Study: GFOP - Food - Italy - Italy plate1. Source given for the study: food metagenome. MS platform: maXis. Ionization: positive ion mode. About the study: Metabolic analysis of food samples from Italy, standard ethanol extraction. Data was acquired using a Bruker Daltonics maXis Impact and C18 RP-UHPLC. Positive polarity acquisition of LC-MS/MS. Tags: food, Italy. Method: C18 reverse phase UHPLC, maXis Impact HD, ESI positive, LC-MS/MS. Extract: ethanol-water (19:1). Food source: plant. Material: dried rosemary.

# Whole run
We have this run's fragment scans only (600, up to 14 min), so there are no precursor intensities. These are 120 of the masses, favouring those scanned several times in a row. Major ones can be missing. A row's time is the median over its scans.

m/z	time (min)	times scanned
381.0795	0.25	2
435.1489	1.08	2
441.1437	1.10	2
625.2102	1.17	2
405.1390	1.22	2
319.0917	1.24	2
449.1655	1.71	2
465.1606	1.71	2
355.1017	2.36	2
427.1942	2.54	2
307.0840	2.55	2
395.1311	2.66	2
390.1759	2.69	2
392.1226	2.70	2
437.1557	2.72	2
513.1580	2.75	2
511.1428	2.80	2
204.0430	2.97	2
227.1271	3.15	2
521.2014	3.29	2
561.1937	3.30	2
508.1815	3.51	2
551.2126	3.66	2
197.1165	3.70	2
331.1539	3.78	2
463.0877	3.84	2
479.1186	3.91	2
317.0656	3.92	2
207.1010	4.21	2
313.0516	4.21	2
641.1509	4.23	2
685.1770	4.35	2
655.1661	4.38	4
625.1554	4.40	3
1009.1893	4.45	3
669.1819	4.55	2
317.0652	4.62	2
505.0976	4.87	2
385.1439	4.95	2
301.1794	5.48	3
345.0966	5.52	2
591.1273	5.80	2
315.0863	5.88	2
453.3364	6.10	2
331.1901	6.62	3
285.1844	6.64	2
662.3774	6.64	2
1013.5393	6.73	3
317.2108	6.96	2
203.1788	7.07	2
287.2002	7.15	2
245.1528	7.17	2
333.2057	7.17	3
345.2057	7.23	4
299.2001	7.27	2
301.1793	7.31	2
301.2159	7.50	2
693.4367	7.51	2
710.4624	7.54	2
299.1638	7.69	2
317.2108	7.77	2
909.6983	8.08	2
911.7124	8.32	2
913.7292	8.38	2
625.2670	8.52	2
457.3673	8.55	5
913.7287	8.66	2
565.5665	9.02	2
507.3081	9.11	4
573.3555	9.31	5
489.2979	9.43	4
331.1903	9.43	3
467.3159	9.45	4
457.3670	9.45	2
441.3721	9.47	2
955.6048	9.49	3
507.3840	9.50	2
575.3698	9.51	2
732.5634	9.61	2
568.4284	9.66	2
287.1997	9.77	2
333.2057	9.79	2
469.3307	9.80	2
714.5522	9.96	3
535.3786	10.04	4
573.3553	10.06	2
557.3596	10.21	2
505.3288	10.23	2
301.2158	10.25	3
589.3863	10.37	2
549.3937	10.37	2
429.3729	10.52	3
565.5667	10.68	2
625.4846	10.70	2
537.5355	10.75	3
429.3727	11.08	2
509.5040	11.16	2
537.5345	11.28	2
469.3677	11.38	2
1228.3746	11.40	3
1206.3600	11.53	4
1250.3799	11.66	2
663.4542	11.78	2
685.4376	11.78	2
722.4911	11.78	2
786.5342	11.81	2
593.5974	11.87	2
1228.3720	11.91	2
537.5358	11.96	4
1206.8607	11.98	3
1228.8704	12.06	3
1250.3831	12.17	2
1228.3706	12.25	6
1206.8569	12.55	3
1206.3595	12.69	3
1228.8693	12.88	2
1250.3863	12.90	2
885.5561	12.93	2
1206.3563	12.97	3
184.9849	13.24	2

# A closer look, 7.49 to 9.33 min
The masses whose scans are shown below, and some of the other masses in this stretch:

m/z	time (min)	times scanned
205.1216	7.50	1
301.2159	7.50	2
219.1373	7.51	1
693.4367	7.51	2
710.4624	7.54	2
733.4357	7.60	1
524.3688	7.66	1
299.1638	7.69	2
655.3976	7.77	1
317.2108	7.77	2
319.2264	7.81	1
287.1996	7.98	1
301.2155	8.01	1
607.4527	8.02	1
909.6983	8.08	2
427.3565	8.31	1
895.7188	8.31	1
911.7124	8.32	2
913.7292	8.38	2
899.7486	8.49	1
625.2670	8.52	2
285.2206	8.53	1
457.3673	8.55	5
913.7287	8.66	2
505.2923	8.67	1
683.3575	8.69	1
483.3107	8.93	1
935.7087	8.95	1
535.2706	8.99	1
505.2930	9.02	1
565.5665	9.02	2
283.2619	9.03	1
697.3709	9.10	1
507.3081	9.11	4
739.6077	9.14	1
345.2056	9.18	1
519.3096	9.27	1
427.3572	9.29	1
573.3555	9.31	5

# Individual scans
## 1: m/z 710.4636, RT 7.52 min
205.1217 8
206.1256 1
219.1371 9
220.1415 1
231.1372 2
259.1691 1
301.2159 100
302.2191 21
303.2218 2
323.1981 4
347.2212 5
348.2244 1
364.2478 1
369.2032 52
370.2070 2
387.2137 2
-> Ion formula probably C42H64NO8+. Another ion of the same compound would help confirm this.
Peak formulas, by exact mass: 205.1217 = C13H17O2+ | 219.1371 = C14H19O2+ | 301.2159 = C20H29O2+ | 347.2212 = C21H31O4+ | 369.2032 = C23H29O4+

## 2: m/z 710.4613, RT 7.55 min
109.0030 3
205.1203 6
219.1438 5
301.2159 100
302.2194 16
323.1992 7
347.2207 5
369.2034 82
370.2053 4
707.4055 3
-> Ion formula probably C42H64NO8+. Another ion of the same compound would help confirm this.
Peak formulas, by exact mass: 205.1203 = C13H17O2+ | 301.2159 = C20H29O2+ | 323.1992 = C22H27O2+ | 347.2207 = C21H31O4+ | 369.2034 = C23H29O4+

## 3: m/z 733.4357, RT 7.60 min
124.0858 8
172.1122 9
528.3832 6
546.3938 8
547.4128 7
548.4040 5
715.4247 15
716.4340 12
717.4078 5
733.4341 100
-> Ion C45H55F2N6O+; neutral C45H54F2N6O, RDBE 21; structure open.
Peak formulas, by exact mass: 124.0858 = C6H10N3+ | 528.3832 = C31H48F2N5+ | 715.4247 = C45H53F2N6+ (loss of H2O) | 716.4340 = C45H54F2N6+• | 717.4078 = C44H51F2N6O+ (loss of CH4) | 733.4341 = C45H55F2N6O+ precursor

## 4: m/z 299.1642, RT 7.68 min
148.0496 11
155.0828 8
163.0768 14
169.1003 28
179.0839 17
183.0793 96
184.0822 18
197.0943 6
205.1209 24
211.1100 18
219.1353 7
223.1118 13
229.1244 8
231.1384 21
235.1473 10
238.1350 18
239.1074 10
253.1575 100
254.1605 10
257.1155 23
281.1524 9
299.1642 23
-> Composition C19H23O3+; not identified further.
Peak formulas, by exact mass: 169.1003 = C13H13+ (loss of C6H10O3) | 179.0839 = C14H11+ (loss of C5H12O3) | 183.0793 = C13H11O+ (loss of C6H12O2) | 197.0943 = C14H13O+ (loss of C5H10O2) | 205.1209 = C13H17O2+ (loss of C6H6O) | 211.1100 = C15H15O+ (loss of C4H8O2) | 223.1118 = C16H15O+ (loss of C3H8O2) | 235.1473 = C18H19+ (loss of CH2O2 + H2O) | 238.1350 = C17H18O+• | 253.1575 = C18H21O+ (loss of CH2O2) | 257.1155 = C16H17O3+ (loss of C3H6) | 281.1524 = C19H21O2+ (loss of H2O) | 299.1642 = C19H23O3+ precursor

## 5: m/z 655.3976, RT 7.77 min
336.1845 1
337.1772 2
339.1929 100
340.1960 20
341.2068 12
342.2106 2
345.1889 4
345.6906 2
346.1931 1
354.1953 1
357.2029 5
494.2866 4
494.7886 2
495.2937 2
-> Ion formula probably C40H56NaO6+.
Peak formulas, by exact mass: 341.2068 = C20H30NaO3+

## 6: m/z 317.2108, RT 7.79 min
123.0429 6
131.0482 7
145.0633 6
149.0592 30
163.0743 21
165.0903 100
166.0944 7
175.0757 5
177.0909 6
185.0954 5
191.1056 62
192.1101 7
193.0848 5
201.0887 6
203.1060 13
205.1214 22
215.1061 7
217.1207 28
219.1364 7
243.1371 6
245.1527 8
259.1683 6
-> C20H29O3+; most likely C20H28O3 as [M+H]+. No structure assigned. Likely class: Prenol lipids.
Peak formulas, by exact mass: 123.0429 = C7H7O2+ (loss of C13H22O) | 131.0482 = C9H7O+ (loss of C11H22O2) | 145.0633 = C10H9O+ (loss of C10H20O2) | 149.0592 = C9H9O2+ (loss of C11H20O) | 163.0743 = C10H11O2+ (loss of C10H18O) | 165.0903 = C10H13O2+ (loss of C10H16O) | 177.0909 = C11H13O2+ (loss of C9H16O) | 185.0954 = C13H13O+ (loss of C7H16O2) | 191.1056 = C12H15O2+ (loss of C8H14O) | 193.0848 = C11H13O3+ (loss of C9H16) | 203.1060 = C13H15O2+ (loss of C7H14O) | 205.1214 = C13H17O2+ (loss of C7H12O) | 215.1061 = C14H15O2+ (loss of C6H14O) | 217.1207 = C14H17O2+ (loss of C6H12O) | 219.1364 = C14H19O2+ (loss of C6H10O) | 243.1371 = C16H19O2+ (loss of C4H10O) | 245.1527 = C16H21O2+ (loss of C4H8O) | 259.1683 = C17H23O2+ (loss of C3H6O)
Chance of each structure for C20H28O3 [M+H]+: 14% 11-Hydroxysugiol, CC(C)c1cc2c(c(O)c1O)C1(C)CCCC(C)(C)C1CC2=O | 5% CC(C)c1cc2c(c(O)c1O)C1(C)CCCC(C)(C)C1C(=O)C2 | 5% 20-deoxocarnosol, CC(C)c1cc2c(c(O)c1O)C13CCCC(C)(C)C1CC2OC3 | 5% CC(C)c1cc2c(c(O)c1O)CCC1C(C)(C)CC(=O)CC21C | 4% Rosmaridiphenol, CC(C)c1cc2c(c(O)c1O)C(=O)C1CCCC(C)(C)C1CC2 | 67% something else

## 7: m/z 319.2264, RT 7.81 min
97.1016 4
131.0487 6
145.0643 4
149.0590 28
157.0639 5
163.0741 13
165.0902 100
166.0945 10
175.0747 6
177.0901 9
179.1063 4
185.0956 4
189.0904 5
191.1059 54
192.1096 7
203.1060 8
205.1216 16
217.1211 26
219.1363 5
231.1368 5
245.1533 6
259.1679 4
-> C20H31O3+; most likely C20H30O3 as [M+H]+. No structure assigned. Likely class: Prenol lipids.
Peak formulas, by exact mass: 97.1016 = C7H13+ | 131.0487 = C9H7O+ (loss of C11H24O2) | 145.0643 = C10H9O+ (loss of C10H22O2) | 149.0590 = C9H9O2+ (loss of C11H22O) | 157.0639 = C11H9O+ | 163.0741 = C10H11O2+ (loss of C10H20O) | 165.0902 = C10H13O2+ (loss of C10H18O) | 175.0747 = C11H11O2+ (loss of C9H20O) | 177.0901 = C11H13O2+ (loss of C9H18O) | 179.1063 = C11H15O2+ (loss of C9H16O) | 189.0904 = C12H13O2+ (loss of C8H18O) | 191.1059 = C12H15O2+ (loss of C8H16O) | 203.1060 = C13H15O2+ (loss of C7H16O) | 205.1216 = C13H17O2+ (loss of C7H14O) | 217.1211 = C14H17O2+ (loss of C6H14O) | 219.1363 = C14H19O2+ (loss of C6H12O) | 231.1368 = C15H19O2+ (loss of C5H12O) | 245.1533 = C16H21O2+ (loss of C4H10O)

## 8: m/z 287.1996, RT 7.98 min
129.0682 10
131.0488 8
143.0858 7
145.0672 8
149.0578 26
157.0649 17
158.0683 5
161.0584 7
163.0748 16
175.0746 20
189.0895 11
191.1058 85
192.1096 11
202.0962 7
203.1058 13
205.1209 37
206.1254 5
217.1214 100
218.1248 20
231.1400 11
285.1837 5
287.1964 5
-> Composition C19H27O2+; not identified further. Likely class: Prenol lipids.
Peak formulas, by exact mass: 131.0488 = C9H7O+ (loss of C10H20O) | 143.0858 = C11H11+ (loss of C8H16O2) | 157.0649 = C11H9O+ (loss of C8H18O) | 161.0584 = C10H9O2+ (loss of C9H18) | 163.0748 = C10H11O2+ (loss of C9H16) | 175.0746 = C11H11O2+ (loss of C8H16) | 189.0895 = C12H13O2+ (loss of C7H14) | 191.1058 = C12H15O2+ (loss of C7H12) | 203.1058 = C13H15O2+ (loss of C6H12) | 205.1209 = C13H17O2+ (loss of C6H10) | 217.1214 = C14H17O2+ (loss of C5H10) | 287.1964 = C19H27O2+ precursor

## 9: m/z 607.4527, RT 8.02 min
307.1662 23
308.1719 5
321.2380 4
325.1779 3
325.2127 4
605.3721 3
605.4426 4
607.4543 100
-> Ion formula probably C40H61O4+. The selected precursor is its M+2 isotope peak.

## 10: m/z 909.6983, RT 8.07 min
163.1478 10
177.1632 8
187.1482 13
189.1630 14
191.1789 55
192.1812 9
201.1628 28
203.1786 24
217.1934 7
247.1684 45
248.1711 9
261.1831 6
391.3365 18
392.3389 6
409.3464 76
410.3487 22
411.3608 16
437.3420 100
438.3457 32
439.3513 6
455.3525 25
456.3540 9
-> Ion formula probably C60H93O6+.
Peak formulas, by exact mass: 163.1478 = C12H19+ | 177.1632 = C13H21+ | 187.1482 = C14H19+ | 189.1630 = C14H21+ | 191.1789 = C14H23+ | 201.1628 = C15H21+ | 203.1786 = C15H23+ | 217.1934 = C16H25+ | 247.1684 = C16H23O2+ | 261.1831 = C17H25O2+ | 391.3365 = C29H43+ | 409.3464 = C29H45O+ | 411.3608 = C29H47O+ | 437.3420 = C30H45O2+ | 455.3525 = C30H47O3+

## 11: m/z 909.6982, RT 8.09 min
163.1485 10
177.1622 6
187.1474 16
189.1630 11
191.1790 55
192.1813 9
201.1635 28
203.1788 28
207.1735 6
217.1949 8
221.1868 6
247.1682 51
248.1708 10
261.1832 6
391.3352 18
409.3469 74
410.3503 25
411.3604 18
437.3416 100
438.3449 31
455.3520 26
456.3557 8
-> Ion formula probably C60H93O6+.
Peak formulas, by exact mass: 177.1622 = C13H21+ | 187.1474 = C14H19+ | 189.1630 = C14H21+ | 191.1790 = C14H23+ | 201.1635 = C15H21+ | 203.1788 = C15H23+ | 207.1735 = C14H23O+ | 217.1949 = C16H25+ | 247.1682 = C16H23O2+ | 261.1832 = C17H25O2+ | 391.3352 = C29H43+ | 409.3469 = C29H45O+ | 411.3604 = C29H47O+ | 437.3416 = C30H45O2+ | 455.3520 = C30H47O3+

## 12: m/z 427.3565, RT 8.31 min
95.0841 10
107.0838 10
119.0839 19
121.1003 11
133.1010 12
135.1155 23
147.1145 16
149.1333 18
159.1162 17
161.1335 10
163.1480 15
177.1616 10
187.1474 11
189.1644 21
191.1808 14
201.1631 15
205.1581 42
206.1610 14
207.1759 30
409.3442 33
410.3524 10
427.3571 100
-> Composition C29H47O2+; not identified further.

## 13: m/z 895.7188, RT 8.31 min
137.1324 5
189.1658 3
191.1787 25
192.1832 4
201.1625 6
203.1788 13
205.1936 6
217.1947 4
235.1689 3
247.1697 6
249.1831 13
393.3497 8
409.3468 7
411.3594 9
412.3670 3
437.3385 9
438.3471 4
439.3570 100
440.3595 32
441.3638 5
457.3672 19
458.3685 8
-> Ion formula probably C60H95O5+.
Peak formulas, by exact mass: 137.1324 = C10H17+ | 191.1787 = C14H23+ | 201.1625 = C15H21+ | 203.1788 = C15H23+ | 205.1936 = C15H25+ | 217.1947 = C16H25+ | 247.1697 = C16H23O2+ | 249.1831 = C16H25O2+ | 393.3497 = C29H45+ | 409.3468 = C29H45O+ | 411.3594 = C29H47O+ | 437.3385 = C30H45O2+ | 439.3570 = C30H47O2+ | 457.3672 = C30H49O3+

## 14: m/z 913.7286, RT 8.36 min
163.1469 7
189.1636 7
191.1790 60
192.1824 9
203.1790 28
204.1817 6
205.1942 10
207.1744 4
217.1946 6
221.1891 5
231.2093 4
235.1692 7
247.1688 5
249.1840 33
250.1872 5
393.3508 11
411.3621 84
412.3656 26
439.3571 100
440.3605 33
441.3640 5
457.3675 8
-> Composition C60H97O6+; not identified further.
Peak formulas, by exact mass: 163.1469 = C12H19+ | 189.1636 = C14H21+ | 191.1790 = C14H23+ | 203.1790 = C15H23+ | 205.1942 = C15H25+ | 217.1946 = C16H25+ | 221.1891 = C15H25O+ | 235.1692 = C15H23O2+ | 247.1688 = C16H23O2+ | 249.1840 = C16H25O2+ | 393.3508 = C29H45+ | 411.3621 = C29H47O+ | 439.3571 = C30H47O2+ | 457.3675 = C30H49O3+

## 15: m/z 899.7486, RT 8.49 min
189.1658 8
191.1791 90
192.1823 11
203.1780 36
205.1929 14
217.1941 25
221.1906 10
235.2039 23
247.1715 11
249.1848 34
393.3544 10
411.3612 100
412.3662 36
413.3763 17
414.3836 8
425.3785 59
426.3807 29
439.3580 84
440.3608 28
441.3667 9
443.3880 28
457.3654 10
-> No confident formula. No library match.

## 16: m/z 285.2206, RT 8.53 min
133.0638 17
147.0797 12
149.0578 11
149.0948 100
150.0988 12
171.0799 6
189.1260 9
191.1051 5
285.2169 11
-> Composition C20H29O+; not identified further.
Peak formulas, by exact mass: 133.0638 = C9H9O+ (loss of C11H20) | 147.0797 = C10H11O+ (loss of C10H18) | 149.0948 = C10H13O+ (loss of C10H16) | 171.0799 = C12H11O+ (loss of C8H18) | 189.1260 = C13H17O+ (loss of C7H12) | 285.2169 = C20H29O+ precursor

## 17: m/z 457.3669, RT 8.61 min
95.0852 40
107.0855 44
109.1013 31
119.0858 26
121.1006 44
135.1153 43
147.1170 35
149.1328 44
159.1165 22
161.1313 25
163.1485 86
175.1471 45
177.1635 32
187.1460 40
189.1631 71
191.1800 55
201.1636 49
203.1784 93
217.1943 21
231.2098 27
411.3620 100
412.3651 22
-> C30H49O3+; most likely C30H48O3 as [M+H]+. No structure assigned. Likely class: Prenol lipids.
Peak formulas, by exact mass: 95.0852 = C7H11+ | 107.0855 = C8H11+ | 109.1013 = C8H13+ | 119.0858 = C9H11+ | 121.1006 = C9H13+ | 135.1153 = C10H15+ | 147.1170 = C11H15+ | 149.1328 = C11H17+ | 159.1165 = C12H15+ | 161.1313 = C12H17+ | 175.1471 = C13H19+ | 177.1635 = C13H21+ | 189.1631 = C14H21+ | 201.1636 = C15H21+ | 203.1784 = C15H23+ | 217.1943 = C16H25+ | 231.2098 = C17H27+ | 411.3620 = C29H47O+ (loss of CH2O2)

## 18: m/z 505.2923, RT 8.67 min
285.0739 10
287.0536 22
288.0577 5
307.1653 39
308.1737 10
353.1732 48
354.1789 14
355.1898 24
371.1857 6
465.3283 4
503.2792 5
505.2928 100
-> Tentative formulas, best first: C30H42NaO5+, score 0.13. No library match.

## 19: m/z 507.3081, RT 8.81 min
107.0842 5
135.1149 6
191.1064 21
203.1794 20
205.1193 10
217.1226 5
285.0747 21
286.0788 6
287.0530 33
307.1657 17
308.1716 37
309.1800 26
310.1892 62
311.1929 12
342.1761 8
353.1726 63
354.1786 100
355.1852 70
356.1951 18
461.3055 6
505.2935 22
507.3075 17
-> Small ions: 107.0842 C8H11+. Tentative formulas, best first: C30H44NaO5+, score 0.09. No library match.

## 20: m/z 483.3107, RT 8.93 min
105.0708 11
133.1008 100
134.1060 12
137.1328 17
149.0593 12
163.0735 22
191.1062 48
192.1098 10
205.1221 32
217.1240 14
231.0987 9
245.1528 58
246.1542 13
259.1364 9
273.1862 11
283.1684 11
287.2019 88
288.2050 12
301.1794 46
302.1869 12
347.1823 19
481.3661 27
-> Ion formula probably C30H43O5+. The call may need more than this one scan.
Peak formulas, by exact mass: 133.1008 = C10H13+ | 137.1328 = C10H17+ | 149.0593 = C9H9O2+ | 191.1062 = C12H15O2+ | 205.1221 = C13H17O2+ | 245.1528 = C16H21O2+ | 283.1684 = C19H23O2+ | 301.1794 = C19H25O3+ (loss of C11H18O2) | 302.1869 = C19H26O3+• | 347.1823 = C20H27O5+ (loss of C10H16)

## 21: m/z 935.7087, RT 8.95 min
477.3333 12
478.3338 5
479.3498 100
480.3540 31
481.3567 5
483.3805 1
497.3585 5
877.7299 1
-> Ion formula probably C60H96NaO6+.

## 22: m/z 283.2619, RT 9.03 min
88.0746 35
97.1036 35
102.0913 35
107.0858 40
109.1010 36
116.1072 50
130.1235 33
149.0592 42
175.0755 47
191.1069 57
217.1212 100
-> Composition C18H35O2+; not identified further. A better scan would help confirm this. Some main peaks are unassigned, so the spectrum may be mixed.

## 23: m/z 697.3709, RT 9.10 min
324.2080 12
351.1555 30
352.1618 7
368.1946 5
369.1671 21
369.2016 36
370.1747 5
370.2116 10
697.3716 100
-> Tentative formulas, best first: C41H54NaO8+, score 0.10. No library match.

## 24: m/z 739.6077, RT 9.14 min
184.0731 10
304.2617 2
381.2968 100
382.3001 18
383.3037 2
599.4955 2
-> Composition C42H84NaO8+; not identified further.

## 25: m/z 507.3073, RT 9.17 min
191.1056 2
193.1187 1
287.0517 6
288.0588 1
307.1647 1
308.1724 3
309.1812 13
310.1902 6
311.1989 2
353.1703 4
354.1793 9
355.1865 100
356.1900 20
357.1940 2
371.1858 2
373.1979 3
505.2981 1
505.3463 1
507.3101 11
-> C30H44NaO5+; most likely C30H44O5 as [M+Na]+. No structure assigned. Likely class: Prenol lipids.
Peak formulas, by exact mass: 309.1812 = C19H26NaO2+ (loss of C11H18O3) | 353.1703 = C20H26NaO4+ (loss of C10H18O) | 355.1865 = C20H28NaO4+ (loss of C10H16O) | 507.3101 = C30H44NaO5+ precursor

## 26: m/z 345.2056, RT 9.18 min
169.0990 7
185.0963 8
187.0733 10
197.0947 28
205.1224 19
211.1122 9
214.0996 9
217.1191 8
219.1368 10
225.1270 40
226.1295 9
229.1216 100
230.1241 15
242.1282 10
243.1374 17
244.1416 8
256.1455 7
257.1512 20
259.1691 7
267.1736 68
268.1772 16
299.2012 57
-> C21H29O4+; most likely C21H28O4 as [M+H]+. No structure assigned. Likely class: Prenol lipids.
Peak formulas, by exact mass: 185.0963 = C13H13O+ (loss of C8H16O3) | 197.0947 = C14H13O+ (loss of C7H16O3) | 205.1224 = C13H17O2+ (loss of C8H12O2) | 219.1368 = C14H19O2+ (loss of C7H10O2) | 225.1270 = C16H17O+ (loss of C5H12O3) | 229.1216 = C15H17O2+ (loss of C6H12O2) | 242.1282 = C16H18O2+• | 243.1374 = C16H19O2+ (loss of C5H10O2) | 257.1512 = C17H21O2+ (loss of C4H8O2) | 259.1691 = C17H23O2+ (loss of C4H6O2) | 267.1736 = C19H23O+ (loss of C2H6O3)
Chance of each structure for C21H28O4 [M+H]+: 16% COc1c(C(C)C)cc2c(c1O)C13CCC(OC1=O)C(C)(C)C3CC2 | 7% COc1c(C(C)C)cc2c(c1O)C13CCCC(C)(C)C1CC2OC3=O | 6% CC(C)c1cc2c(c(O)c1O)C13CCCC(C)(C)C1CCC2OC3=O | 3% COc1c(C(C)C)cc2c(c1O)CC13CCCC(C)(C(=O)O1)C3CC2 | 68% something else

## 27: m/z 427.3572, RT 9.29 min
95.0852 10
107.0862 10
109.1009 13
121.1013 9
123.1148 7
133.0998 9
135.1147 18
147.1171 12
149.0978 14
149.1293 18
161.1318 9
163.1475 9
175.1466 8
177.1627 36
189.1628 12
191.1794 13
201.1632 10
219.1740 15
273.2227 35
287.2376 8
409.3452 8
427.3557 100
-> C29H47O2+; most likely C29H46O2 as [M+H]+. No structure assigned. Likely class: Prenol lipids.
Peak formulas, by exact mass: 95.0852 = C7H11+ | 109.1009 = C8H13+ | 121.1013 = C9H13+ | 133.0998 = C10H13+ | 147.1171 = C11H15+ | 161.1318 = C12H17+ | 163.1475 = C12H19+ | 175.1466 = C13H19+ | 177.1627 = C13H21+ | 189.1628 = C14H21+ | 191.1794 = C14H23+ | 201.1632 = C15H21+ | 219.1740 = C15H23O+ | 409.3452 = C29H45O+ (loss of H2O) | 427.3557 = C29H47O2+ precursor

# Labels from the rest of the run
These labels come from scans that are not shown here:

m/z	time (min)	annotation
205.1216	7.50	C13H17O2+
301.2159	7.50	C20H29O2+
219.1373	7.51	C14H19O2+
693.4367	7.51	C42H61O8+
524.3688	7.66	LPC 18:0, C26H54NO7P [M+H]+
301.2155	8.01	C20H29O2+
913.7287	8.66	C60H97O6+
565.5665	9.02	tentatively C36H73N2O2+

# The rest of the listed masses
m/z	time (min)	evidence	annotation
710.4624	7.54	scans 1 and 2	tentatively C42H64NO8+
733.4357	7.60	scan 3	C45H55F2N6O+
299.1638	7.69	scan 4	C19H23O3+
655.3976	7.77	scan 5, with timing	probably [2M+Na]+ of the molecule that gives 317.2108 (C20H28O3)
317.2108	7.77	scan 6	probably C20H28O3 [M+H]+
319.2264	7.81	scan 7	probably C20H30O3 [M+H]+
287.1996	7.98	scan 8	C19H27O2+
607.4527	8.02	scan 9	perhaps an isotope peak of C40H61O4+
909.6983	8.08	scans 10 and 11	tentatively C60H93O6+
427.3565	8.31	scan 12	probably C29H47O2+
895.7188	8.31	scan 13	tentatively C60H95O5+
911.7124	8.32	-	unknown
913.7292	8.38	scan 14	C60H97O6+
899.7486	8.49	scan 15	unknown
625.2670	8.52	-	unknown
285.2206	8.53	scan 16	C20H29O+
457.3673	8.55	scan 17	probably C30H48O3 [M+H]+
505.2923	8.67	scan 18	unknown
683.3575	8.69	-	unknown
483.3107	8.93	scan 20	tentatively C30H43O5+
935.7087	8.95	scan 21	tentatively C60H96NaO6+
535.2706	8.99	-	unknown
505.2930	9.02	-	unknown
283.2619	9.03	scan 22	probably C18H35O2+ (the spectrum may be mixed)
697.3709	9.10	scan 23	unknown
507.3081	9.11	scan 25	probably C30H44O5 [M+Na]+
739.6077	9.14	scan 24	C42H84NaO8+
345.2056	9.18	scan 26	probably C21H28O4 [M+H]+
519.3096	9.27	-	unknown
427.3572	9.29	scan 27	probably C29H46O2 [M+H]+
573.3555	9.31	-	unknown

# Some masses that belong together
- At 7.77 min, 2 masses probably come from one molecule, C20H28O3: 317.2108 [M+H]+ and 655.3976 [2M+Na]+.